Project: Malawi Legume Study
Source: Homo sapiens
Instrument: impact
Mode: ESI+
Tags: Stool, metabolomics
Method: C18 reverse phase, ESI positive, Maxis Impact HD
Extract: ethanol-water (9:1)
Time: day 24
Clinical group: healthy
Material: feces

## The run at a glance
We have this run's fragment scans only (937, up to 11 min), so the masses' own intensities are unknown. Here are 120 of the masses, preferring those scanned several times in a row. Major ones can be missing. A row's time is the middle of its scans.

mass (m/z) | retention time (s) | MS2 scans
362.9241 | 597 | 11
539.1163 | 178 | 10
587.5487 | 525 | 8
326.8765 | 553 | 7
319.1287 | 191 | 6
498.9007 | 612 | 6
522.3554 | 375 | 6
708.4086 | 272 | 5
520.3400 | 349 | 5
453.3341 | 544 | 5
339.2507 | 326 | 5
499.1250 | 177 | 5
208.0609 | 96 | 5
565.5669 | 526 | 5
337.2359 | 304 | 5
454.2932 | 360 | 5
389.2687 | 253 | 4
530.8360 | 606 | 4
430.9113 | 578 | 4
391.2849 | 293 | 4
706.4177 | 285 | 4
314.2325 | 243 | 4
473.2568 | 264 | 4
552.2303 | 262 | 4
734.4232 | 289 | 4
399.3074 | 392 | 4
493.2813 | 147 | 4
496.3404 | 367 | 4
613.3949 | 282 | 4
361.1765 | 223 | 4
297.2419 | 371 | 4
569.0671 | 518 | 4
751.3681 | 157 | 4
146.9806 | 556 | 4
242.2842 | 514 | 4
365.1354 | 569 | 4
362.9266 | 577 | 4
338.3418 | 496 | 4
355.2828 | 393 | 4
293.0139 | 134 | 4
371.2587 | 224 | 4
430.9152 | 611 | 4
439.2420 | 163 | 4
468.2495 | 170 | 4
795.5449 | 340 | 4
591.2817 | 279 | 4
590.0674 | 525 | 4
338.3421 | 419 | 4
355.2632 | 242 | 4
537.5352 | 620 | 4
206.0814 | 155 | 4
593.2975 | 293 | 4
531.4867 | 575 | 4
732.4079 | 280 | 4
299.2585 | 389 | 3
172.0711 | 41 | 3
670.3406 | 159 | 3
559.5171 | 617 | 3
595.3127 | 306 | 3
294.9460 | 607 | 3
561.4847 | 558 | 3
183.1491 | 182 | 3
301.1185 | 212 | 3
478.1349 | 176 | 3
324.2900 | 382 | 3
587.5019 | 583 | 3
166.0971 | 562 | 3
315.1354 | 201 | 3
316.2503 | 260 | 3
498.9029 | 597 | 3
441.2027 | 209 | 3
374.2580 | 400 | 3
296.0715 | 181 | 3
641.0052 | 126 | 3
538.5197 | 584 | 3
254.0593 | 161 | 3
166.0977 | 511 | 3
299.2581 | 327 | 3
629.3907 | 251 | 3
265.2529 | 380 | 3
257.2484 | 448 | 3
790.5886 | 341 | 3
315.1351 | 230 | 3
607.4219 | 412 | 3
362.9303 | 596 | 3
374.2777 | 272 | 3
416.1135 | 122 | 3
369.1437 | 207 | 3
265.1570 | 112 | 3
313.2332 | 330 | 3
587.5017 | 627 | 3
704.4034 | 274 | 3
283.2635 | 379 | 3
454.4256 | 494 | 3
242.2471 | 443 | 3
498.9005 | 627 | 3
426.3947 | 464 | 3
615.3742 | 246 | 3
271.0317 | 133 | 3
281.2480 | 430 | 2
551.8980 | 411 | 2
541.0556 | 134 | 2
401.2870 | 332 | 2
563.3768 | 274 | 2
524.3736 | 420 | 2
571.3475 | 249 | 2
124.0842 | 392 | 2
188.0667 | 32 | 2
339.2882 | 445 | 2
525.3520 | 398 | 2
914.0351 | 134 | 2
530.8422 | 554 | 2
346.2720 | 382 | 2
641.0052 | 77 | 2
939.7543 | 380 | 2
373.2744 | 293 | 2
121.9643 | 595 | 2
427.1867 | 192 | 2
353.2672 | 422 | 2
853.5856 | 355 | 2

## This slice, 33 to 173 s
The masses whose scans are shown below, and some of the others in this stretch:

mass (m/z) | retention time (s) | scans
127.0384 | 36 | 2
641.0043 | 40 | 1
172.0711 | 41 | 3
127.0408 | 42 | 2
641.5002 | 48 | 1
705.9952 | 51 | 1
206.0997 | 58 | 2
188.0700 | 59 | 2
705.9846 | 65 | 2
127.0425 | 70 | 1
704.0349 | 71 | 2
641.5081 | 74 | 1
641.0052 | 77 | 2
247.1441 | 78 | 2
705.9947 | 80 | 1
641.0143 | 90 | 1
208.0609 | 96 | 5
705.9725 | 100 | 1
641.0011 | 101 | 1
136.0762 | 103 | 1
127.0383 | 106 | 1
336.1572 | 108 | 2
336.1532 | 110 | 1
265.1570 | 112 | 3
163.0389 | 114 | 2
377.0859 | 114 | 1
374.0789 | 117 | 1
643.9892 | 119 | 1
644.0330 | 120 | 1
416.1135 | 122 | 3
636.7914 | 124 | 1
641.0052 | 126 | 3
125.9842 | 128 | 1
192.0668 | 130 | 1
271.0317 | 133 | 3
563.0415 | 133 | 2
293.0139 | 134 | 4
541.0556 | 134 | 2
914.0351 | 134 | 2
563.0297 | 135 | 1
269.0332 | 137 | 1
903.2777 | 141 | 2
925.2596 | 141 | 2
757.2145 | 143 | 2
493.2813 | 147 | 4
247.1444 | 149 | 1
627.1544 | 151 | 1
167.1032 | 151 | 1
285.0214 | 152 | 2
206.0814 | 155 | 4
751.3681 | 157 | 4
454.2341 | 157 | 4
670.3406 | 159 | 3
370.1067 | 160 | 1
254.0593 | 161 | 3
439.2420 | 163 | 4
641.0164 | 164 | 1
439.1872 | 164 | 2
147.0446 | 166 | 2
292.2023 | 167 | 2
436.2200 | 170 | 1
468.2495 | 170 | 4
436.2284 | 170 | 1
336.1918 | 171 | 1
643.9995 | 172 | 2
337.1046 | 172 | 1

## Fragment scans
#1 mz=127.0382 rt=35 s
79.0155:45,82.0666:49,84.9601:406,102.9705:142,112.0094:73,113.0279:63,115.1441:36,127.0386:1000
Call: Ion formula probably C6H7O3+. This scan alone may not settle the call.

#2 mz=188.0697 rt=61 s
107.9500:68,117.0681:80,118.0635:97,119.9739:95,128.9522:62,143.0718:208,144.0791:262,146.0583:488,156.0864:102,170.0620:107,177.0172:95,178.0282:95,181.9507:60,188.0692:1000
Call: Ion formula probably C11H10NO2+.

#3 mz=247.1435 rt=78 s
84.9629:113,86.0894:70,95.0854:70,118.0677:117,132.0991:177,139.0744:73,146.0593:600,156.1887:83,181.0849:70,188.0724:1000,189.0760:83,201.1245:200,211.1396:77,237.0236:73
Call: Ion formula C14H19N2O2+; adduct and structure open.

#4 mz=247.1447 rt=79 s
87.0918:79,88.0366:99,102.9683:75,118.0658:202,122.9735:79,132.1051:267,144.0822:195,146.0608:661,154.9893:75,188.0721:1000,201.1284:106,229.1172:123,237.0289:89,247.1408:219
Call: Ion formula C14H19N2O2+; adduct and structure open. Estimated probability 0.98.
Peak formulas, by exact mass:
- 87.0918 C4H11N2+
- 118.0658 C8H8N+
- 146.0608 C9H8NO+
- 188.0721 C11H10NO2+

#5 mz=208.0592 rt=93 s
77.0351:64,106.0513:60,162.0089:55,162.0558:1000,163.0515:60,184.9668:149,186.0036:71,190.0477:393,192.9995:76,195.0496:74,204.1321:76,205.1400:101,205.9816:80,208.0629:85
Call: Ion C10H10NO4+, likely [M+H]+ of C10H9NO4; structure open. This scan alone may not settle the call. Estimated probability 0.84.
Peak formulas, by exact mass:
- 162.0558 C9H8NO2+
- 208.0629 precursor

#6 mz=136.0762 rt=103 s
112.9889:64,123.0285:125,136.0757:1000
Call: Ion formula probably C8H10NO+. This scan alone may not settle the call.

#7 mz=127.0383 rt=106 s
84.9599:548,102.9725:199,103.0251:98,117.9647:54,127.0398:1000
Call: Ion formula probably C6H7O3+. This scan alone may not settle the call.

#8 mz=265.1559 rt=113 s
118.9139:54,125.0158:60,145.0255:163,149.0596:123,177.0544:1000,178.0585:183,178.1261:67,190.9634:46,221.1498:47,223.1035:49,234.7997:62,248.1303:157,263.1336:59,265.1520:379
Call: [M+H]+ of C14H20N2O3; probably Feruloylputrescine, COc1cc(C=CC(=O)NCCCCN)ccc1O or a near isomer. Estimated probability 0.74.
Chance of each structure for C14H20N2O3 [M+H]+:
- Feruloylputrescine, COc1cc(C=CC(=O)NCCCCN)ccc1O, p=0.45
- COc1ccc(C=CC(=O)NCCCCN)cc1O, p=0.20
- something else, p=0.35
Peak formulas, by exact mass:
- 149.0596 C9H9O2+
- 177.0544 C10H9O3+
- 265.1520 precursor

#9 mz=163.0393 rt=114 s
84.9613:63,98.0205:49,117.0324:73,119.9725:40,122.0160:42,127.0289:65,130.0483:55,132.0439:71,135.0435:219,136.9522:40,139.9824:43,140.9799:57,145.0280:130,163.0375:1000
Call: Losses from the precursor: H2O to 145.0280, CO to 135.0435. Formula candidates: C9H7O3+ 0.93. Top candidate: [M+H]+ of C9H6O3. Assuming C9H7O3+: peaks explained: 145.0280 C9H5O2+, 135.0435 C8H7O2+, 117.0324 C8H5O+. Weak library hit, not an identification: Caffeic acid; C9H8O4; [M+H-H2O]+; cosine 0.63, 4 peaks.

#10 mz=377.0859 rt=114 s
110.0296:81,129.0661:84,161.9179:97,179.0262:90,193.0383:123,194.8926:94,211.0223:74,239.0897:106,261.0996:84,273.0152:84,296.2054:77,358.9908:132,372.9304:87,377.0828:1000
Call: Ion formula probably C16H18NaO9+. This scan alone may not settle the call.

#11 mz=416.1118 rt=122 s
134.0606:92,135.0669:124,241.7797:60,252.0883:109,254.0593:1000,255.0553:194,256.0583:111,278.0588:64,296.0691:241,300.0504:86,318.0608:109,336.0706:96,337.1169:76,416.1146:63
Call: Tentatively Cc1cc(NS(=O)(=O)c2ccc(NC3OC(CO)C(O)C(O)C3O)cc2)no1 (C16H21N3O8S, [M+H]+). Estimated probability 0.63.
Chance of each structure for C16H21N3O8S [M+H]+:
- Cc1cc(NS(=O)(=O)c2ccc(NC3OC(CO)C(O)C(O)C3O)cc2)no1, p=0.63
- something else, p=0.37
Peak formulas, by exact mass:
- 134.0606 C8H8NO+
- 254.0593 C10H12N3O3S+
- 278.0588 C12H12N3O3S+
- 318.0608 C15H12NO7+
- 336.0706 C15H14NO8+
- 416.1146 precursor

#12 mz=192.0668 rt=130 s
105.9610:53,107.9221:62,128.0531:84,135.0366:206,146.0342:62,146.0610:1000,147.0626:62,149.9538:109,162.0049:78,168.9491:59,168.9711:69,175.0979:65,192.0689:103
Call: Tentatively 5-hydroxyindole-3-acetic acid, O=C(O)Cc1c[nH]c2ccc(O)cc12 (C10H9NO3, [M+H]+). Estimated probability 0.51. Likely class: Indoles and derivatives. This scan alone may not settle the call.
Chance of each structure for C10H9NO3 [M+H]+:
- 5-hydroxyindole-3-acetic acid, O=C(O)Cc1c[nH]c2ccc(O)cc12, p=0.51
- (2-oxo-2,3-dihydro-1H-indol-3-yl)acetic acid, O=C(O)CC1C(O)=Nc2ccccc21, p=0.06
- something else, p=0.43
Peak formulas, by exact mass:
- 146.0610 C9H8NO+

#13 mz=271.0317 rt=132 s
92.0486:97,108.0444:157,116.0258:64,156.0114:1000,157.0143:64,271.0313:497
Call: Putatively sulfamethizole (C9H10N4O2S2, [M+H]+): Cc1nnc(NS(=O)(=O)c2ccc(N)cc2)s1.
Peak formulas, by exact mass:
- 92.0486 C6H6N+
- 108.0444 C6H6NO+
- 156.0114 C6H6NO2S+
- 271.0313 precursor

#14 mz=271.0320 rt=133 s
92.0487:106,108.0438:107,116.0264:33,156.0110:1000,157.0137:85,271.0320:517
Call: [M+H]+, C9H10N4O2S2, Cc1nnc(NS(=O)(=O)c2ccc(N)cc2)s1, sulfamethizole [level 2].
Peak formulas, by exact mass:
- 92.0487 C6H6N+
- 108.0438 C6H6NO+
- 156.0110 C6H6NO2S+
- 271.0320 precursor

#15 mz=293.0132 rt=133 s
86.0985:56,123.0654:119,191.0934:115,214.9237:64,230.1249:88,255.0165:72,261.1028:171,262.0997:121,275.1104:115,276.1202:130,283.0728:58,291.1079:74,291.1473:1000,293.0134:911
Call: Comes out with scan 13, and the two masses fit one molecule, C9H10N4O2S2, as [M+H]+ there and [M+Na]+ here. So this ion is probably C9H10N4NaO2S2+.

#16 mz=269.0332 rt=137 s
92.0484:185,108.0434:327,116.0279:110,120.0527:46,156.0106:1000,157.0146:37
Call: Formula candidates: C9H9N4O4S+ 0.21. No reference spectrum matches.

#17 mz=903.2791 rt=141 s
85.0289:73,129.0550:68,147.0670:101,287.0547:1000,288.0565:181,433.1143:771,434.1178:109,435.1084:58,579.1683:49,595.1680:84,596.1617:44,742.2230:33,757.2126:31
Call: Ion C39H51O24+, likely [M+H]+ of C39H50O24; structure open. Estimated probability 0.97.
Chance of each structure for C39H50O24 [M+H]+:
- CC1OC(Oc2c(-c3ccc(O)cc3)oc3cc(OC4OC(C)C(O)C(O)C4OC4OC(CO)C(O)C(O)C4OC4OC(CO)C(O)C(O)C4O)cc(O)c3c2=O)C(O)C(O)C1O, p=0.14
- CC1OC(OCC2OC(Oc3c(-c4ccc(O)cc4)oc4cc(OC5OC(C)C(O)C(O)C5O)cc(O)c4c3=O)C(OC3OC(CO)C(O)C(O)C3O)C(O)C2O)C(O)C(O)C1O, p=0.08
- CC1OC(Oc2cc(O)c3c(=O)c(OC4OC(CO)C(O)C(O)C4OC4OC(C)C(O)C(OC5OC(CO)C(O)C(O)C5O)C4O)c(-c4ccc(O)cc4)oc3c2)C(O)C(O)C1O (in silico), p=0.07
- something else, p=0.71
Peak formulas, by exact mass:
- 85.0289 C4H5O2+
- 129.0550 C6H9O3+
- 287.0547 C15H11O6+
- 433.1143 C21H21O10+
- 435.1084 C24H19O8+
- 579.1683 C27H31O14+

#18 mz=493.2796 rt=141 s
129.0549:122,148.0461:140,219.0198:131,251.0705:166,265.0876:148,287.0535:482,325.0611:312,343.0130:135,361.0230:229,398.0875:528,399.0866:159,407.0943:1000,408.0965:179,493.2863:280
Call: Ion formula probably C28H37N4O4+. This scan alone may not settle the call. Much of the strong signal is not assigned to this ion.

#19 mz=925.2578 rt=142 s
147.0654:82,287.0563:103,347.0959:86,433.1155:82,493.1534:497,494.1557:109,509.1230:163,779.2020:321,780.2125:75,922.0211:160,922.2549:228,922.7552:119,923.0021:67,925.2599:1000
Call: Appears at about the same time as scan 17, and together they fit one molecule, C39H50O24, as [M+H]+ there and [M+Na]+ here. So this ion is probably C39H50NaO24+.
Peak formulas, by exact mass:
- 147.0654 C6H11O4+
- 287.0563 C15H11O6+
- 509.1230 C21H26NaO13+
- 779.2020 C33H40NaO20+
- 925.2599 precursor

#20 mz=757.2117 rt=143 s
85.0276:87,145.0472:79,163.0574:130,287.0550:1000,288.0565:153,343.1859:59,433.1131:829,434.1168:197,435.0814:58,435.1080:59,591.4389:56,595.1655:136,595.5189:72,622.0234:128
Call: Ion formula probably C40H37O15+. Estimated probability 0.58.
Chance of each structure for C40H36O15 [M+H]+:
- O=C1OC2(c3ccccc31)c1ccc3cc(OC4OC(CO)C(O)C(O)C4O)ccc3c1Oc1c2ccc2cc(OC3OC(CO)C(O)C(O)C3O)ccc12, p=0.39
- something else, p=0.61
Peak formulas, by exact mass:
- 85.0276 C4H5O2+
- 287.0550 C15H11O6+
- 433.1131 C21H21O10+
- 435.1080 C24H19O8+

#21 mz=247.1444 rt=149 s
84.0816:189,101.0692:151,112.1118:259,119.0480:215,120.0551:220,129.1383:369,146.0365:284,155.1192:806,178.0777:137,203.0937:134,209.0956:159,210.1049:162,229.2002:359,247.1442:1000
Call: Ion formula probably C14H19N2O2+. This scan alone may not settle the call.

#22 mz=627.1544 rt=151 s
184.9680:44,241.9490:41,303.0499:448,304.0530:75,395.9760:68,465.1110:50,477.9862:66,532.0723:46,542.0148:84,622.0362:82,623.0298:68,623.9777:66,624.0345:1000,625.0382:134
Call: Ion formula probably C27H31O17+. Much of the strong signal is not assigned to this ion.

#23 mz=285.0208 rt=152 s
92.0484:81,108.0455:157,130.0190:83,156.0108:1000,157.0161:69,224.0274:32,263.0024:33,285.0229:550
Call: Likely Sulfachloropyridazine, Nc1ccc(S(=O)(=O)Nc2ccc(Cl)nn2)cc1 (C10H9ClN4O2S, [M+H]+). Estimated probability 0.88.
Chance of each structure for C10H9ClN4O2S [M+H]+:
- Sulfachloropyridazine, Nc1ccc(S(=O)(=O)Nc2ccc(Cl)nn2)cc1, p=0.88
- Sulfaclozine, Nc1ccc(S(=O)(=O)Nc2cncc(Cl)n2)cc1, p=0.04
- something else, p=0.08
Peak formulas, by exact mass:
- 92.0484 C6H6N+
- 108.0455 C6H6NO+
- 156.0108 C6H6NO2S+
- 285.0229 precursor

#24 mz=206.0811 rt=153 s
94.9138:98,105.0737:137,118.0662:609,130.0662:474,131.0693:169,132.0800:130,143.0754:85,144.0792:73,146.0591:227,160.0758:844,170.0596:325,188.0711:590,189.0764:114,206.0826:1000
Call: Level 2: Indolelactic acid | C11H11NO3 | [M+H]+ | O=C(O)C(O)Cc1c[nH]c2ccccc12.
Peak formulas, by exact mass:
- 118.0662 C8H8N+
- 130.0662 C9H8N+ indolylmethyl (quinolinium)
- 132.0800 C9H10N+
- 146.0591 C9H8NO+
- 160.0758 C10H10NO+
- 170.0596 C11H8NO+
- 188.0711 C11H10NO2+
- 206.0826 precursor

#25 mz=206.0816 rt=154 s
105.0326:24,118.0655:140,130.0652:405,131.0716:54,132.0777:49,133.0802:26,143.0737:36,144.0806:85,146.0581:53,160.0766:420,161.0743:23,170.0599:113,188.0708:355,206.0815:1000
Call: [M+H]+ of Indolelactic acid (C11H11NO3); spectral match. O=C(O)C(O)Cc1c[nH]c2ccccc12.
Peak formulas, by exact mass:
- 118.0655 C8H8N+
- 130.0652 C9H8N+ indolylmethyl (quinolinium)
- 144.0806 C10H10N+
- 160.0766 C10H10NO+
- 170.0599 C11H8NO+
- 188.0708 C11H10NO2+
- 206.0815 precursor

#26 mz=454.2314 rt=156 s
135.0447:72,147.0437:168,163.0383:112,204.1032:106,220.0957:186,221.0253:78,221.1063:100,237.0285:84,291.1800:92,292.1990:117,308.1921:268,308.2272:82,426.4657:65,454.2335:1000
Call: Ion formula probably C25H32N3O5+. Estimated probability 0.64.
Peak formulas, by exact mass:
- 135.0447 C8H7O2+
- 147.0437 C9H7O2+
- 163.0383 C9H7O3+
- 204.1032 C12H14NO2+
- 220.0957 C12H14NO3+
- 221.1063 C15H13N2+
- 454.2335 precursor

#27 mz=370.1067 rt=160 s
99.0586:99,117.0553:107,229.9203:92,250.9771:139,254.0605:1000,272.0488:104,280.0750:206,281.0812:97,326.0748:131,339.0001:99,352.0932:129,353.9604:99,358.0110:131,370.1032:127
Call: Small ions: 117.0553 C5H9O3+. Formula candidates: C23H16NO4+ 0.76. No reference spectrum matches.

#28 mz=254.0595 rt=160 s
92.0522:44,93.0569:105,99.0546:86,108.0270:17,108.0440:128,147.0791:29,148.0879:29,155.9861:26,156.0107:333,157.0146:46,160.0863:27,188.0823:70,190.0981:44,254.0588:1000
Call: Ion formula C10H12N3O3S+; adduct and structure open. Estimated probability 1.00.
Peak formulas, by exact mass:
- 99.0546 C4H7N2O+
- 108.0440 C6H6NO+
- 148.0879 C8H10N3+
- 155.9861 C4H2N3O2S+
- 156.0107 C6H6NO2S+
- 160.0863 C9H10N3+
- 188.0823 C10H10N3O+
- 190.0981 C10H12N3O+
- 254.0588 precursor

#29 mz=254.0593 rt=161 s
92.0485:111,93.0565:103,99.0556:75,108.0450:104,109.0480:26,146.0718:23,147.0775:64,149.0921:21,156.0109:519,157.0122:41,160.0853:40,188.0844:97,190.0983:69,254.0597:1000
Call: Ion formula C10H12N3O3S+; adduct and structure open. Estimated probability 1.00. Likely class: Benzene and substituted derivatives.
Peak formulas, by exact mass:
- 92.0485 C6H6N+
- 99.0556 C4H7N2O+
- 108.0450 C6H6NO+
- 146.0718 C8H8N3+
- 156.0109 C6H6NO2S+
- 190.0983 C10H12N3O+
- 254.0597 precursor

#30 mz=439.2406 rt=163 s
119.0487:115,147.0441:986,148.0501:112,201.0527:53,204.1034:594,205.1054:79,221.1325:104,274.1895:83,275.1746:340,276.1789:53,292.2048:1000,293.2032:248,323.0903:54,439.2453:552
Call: Tentatively Dicoumaroyl Spermidine, O=C(C=Cc1ccc(O)cc1)NCCCCNCCCNC(=O)C=Cc1ccc(O)cc1 or a related isomer (C25H31N3O4, [M+H]+). The selected precursor is its M+1 isotope peak. Estimated probability 0.58.

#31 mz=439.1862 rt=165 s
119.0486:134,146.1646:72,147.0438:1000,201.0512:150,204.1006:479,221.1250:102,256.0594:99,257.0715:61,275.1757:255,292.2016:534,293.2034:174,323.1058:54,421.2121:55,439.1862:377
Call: Ion formula probably C24H27N2O6+. This scan alone may not settle the call. Estimated probability 0.74.
Peak formulas, by exact mass:
- 119.0486 C8H7O+
- 147.0438 C9H7O2+
- 201.0512 C7H9N2O5+
- 204.1006 C12H14NO2+
- 256.0594 C14H10NO4+
- 275.1757 C16H23N2O2+
- 323.1058 C23H15O2+
- 439.1862 precursor

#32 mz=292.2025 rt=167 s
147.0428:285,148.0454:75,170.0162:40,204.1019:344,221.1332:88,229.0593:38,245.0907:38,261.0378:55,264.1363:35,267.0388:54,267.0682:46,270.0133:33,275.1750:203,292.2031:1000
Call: Ion formula probably C16H26N3O2+. Possibly formed in the source. Estimated probability 0.68.
Peak formulas, by exact mass:
- 204.1019 C12H14NO2+
- 275.1750 C16H23N2O2+
- 292.2031 precursor

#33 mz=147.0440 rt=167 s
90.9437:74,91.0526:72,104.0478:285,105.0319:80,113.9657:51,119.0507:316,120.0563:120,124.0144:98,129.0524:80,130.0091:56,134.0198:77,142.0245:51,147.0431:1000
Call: Ion formula probably C9H7O2+. This scan alone may not settle the call.

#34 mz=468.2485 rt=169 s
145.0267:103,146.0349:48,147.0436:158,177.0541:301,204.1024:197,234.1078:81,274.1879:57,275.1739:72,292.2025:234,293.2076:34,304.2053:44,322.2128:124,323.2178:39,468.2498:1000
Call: Ion C26H34N3O5+, likely [M+H]+ of C26H33N3O5; structure open. Estimated probability 0.95.
Chance of each structure for C26H33N3O5 [M+H]+:
- COc1cc(C=CC(=O)N(CCCCN)CCCNC(=O)C=Cc2ccc(O)cc2)ccc1O, p=0.08
- COc1cc(C=CC(=O)NCCCNCCCCNC(=O)C=Cc2ccc(O)cc2)ccc1O, p=0.06
- COc1cc(C=CC(=O)NCCCCNCCCNC(=O)C=Cc2ccc(O)cc2)ccc1O, p=0.06
- COc1cc(C=CC(=O)NCCCN(CCCCN)C(=O)C=Cc2ccc(O)cc2)ccc1O, p=0.03
- something else, p=0.77
Peak formulas, by exact mass:
- 146.0349 C7H4N3O+
- 147.0436 C9H7O2+
- 177.0541 C10H9O3+
- 204.1024 C12H14NO2+
- 234.1078 C8H16N3O5+
- 275.1739 C16H23N2O2+
- 292.2025 C16H26N3O2+
- 304.2053 C22H26N+
- 322.2128 C17H28N3O3+
- 468.2498 precursor

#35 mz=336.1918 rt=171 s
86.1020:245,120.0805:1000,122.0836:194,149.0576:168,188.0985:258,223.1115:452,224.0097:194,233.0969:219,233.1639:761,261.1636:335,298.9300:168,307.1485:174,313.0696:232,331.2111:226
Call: Ion formula probably C17H26N3O4+.

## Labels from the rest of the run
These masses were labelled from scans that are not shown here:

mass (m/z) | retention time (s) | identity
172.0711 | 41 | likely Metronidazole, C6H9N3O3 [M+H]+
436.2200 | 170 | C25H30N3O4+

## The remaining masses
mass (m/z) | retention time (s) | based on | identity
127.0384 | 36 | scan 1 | tentatively C6H7O3+
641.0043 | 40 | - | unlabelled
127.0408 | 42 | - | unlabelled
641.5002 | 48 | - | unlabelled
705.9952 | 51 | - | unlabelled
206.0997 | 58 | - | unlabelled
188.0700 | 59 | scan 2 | tentatively C11H10NO2+
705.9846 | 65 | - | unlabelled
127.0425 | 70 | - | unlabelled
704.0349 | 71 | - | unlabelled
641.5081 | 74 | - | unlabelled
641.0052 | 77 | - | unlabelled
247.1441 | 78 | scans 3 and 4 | probably C14H19N2O2+
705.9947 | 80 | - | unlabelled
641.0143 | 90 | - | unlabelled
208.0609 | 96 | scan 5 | probably C10H9NO4 [M+H]+
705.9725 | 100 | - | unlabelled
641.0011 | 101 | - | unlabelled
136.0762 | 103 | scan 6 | tentatively C8H10NO+
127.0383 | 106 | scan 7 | tentatively C6H7O3+
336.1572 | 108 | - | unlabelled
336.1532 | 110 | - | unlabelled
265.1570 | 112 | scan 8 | likely Feruloylputrescine or an isomer, C14H20N2O3 [M+H]+
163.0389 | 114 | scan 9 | unlabelled
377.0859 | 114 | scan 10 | tentatively C16H18NaO9+
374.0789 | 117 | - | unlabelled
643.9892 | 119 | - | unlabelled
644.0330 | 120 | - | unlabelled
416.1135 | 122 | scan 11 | tentatively Cc1cc(NS(=O)(=O)c2ccc(NC3OC(CO)C(O)C(O)C3O)cc2)no1, C16H21N3O8S [M+H]+
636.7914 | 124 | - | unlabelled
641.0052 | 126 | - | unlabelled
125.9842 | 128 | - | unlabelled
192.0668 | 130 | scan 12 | tentatively 5-hydroxyindole-3-acetic acid, C10H9NO3 [M+H]+
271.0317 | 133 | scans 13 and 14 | putatively sulfamethizole, C9H10N4O2S2 [M+H]+, often an added standard
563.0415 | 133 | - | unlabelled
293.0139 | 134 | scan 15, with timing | probably [M+Na]+ of the molecule that gives 271.0317 (putatively sulfamethizole), often an added standard
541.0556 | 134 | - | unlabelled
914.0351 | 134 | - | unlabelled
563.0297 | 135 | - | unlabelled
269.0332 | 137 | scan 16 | unlabelled
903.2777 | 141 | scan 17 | probably C39H50O24 [M+H]+
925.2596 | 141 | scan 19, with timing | probably [M+Na]+ of the molecule that gives 903.2777 (C39H50O24)
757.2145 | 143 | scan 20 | tentatively C40H37O15+
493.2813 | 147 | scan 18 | tentatively C28H37N4O4+ (the spectrum may be mixed)
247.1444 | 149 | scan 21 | tentatively C14H19N2O2+
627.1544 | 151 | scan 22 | tentatively C27H31O17+ (the spectrum may be mixed)
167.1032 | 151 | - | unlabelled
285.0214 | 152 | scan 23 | likely Sulfachloropyridazine, C10H9ClN4O2S [M+H]+, often an added standard
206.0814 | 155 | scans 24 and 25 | putatively Indolelactic acid, C11H11NO3 [M+H]+
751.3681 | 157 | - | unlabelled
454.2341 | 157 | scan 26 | tentatively C25H32N3O5+
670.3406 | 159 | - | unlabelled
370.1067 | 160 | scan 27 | unlabelled
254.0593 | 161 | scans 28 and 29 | C10H12N3O3S+
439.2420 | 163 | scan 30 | perhaps an isotope peak of C25H32N3O4+
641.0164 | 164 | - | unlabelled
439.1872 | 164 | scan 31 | tentatively C24H27N2O6+
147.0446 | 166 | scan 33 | tentatively C9H7O2+
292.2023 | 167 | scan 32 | tentatively C16H26N3O2+
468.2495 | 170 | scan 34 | probably C26H33N3O5 [M+H]+
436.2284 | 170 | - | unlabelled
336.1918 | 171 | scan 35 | tentatively C17H26N3O4+
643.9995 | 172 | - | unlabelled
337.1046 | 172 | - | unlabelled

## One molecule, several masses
- At 133 s, 2 masses probably come from one molecule, putatively sulfamethizole (C9H10N4O2S2), often an added standard: 271.0317 [M+H]+ and 293.0139 [M+Na]+.
- At 141 s, 2 masses probably come from one molecule, C39H50O24: 903.2777 [M+H]+ and 925.2596 [M+Na]+.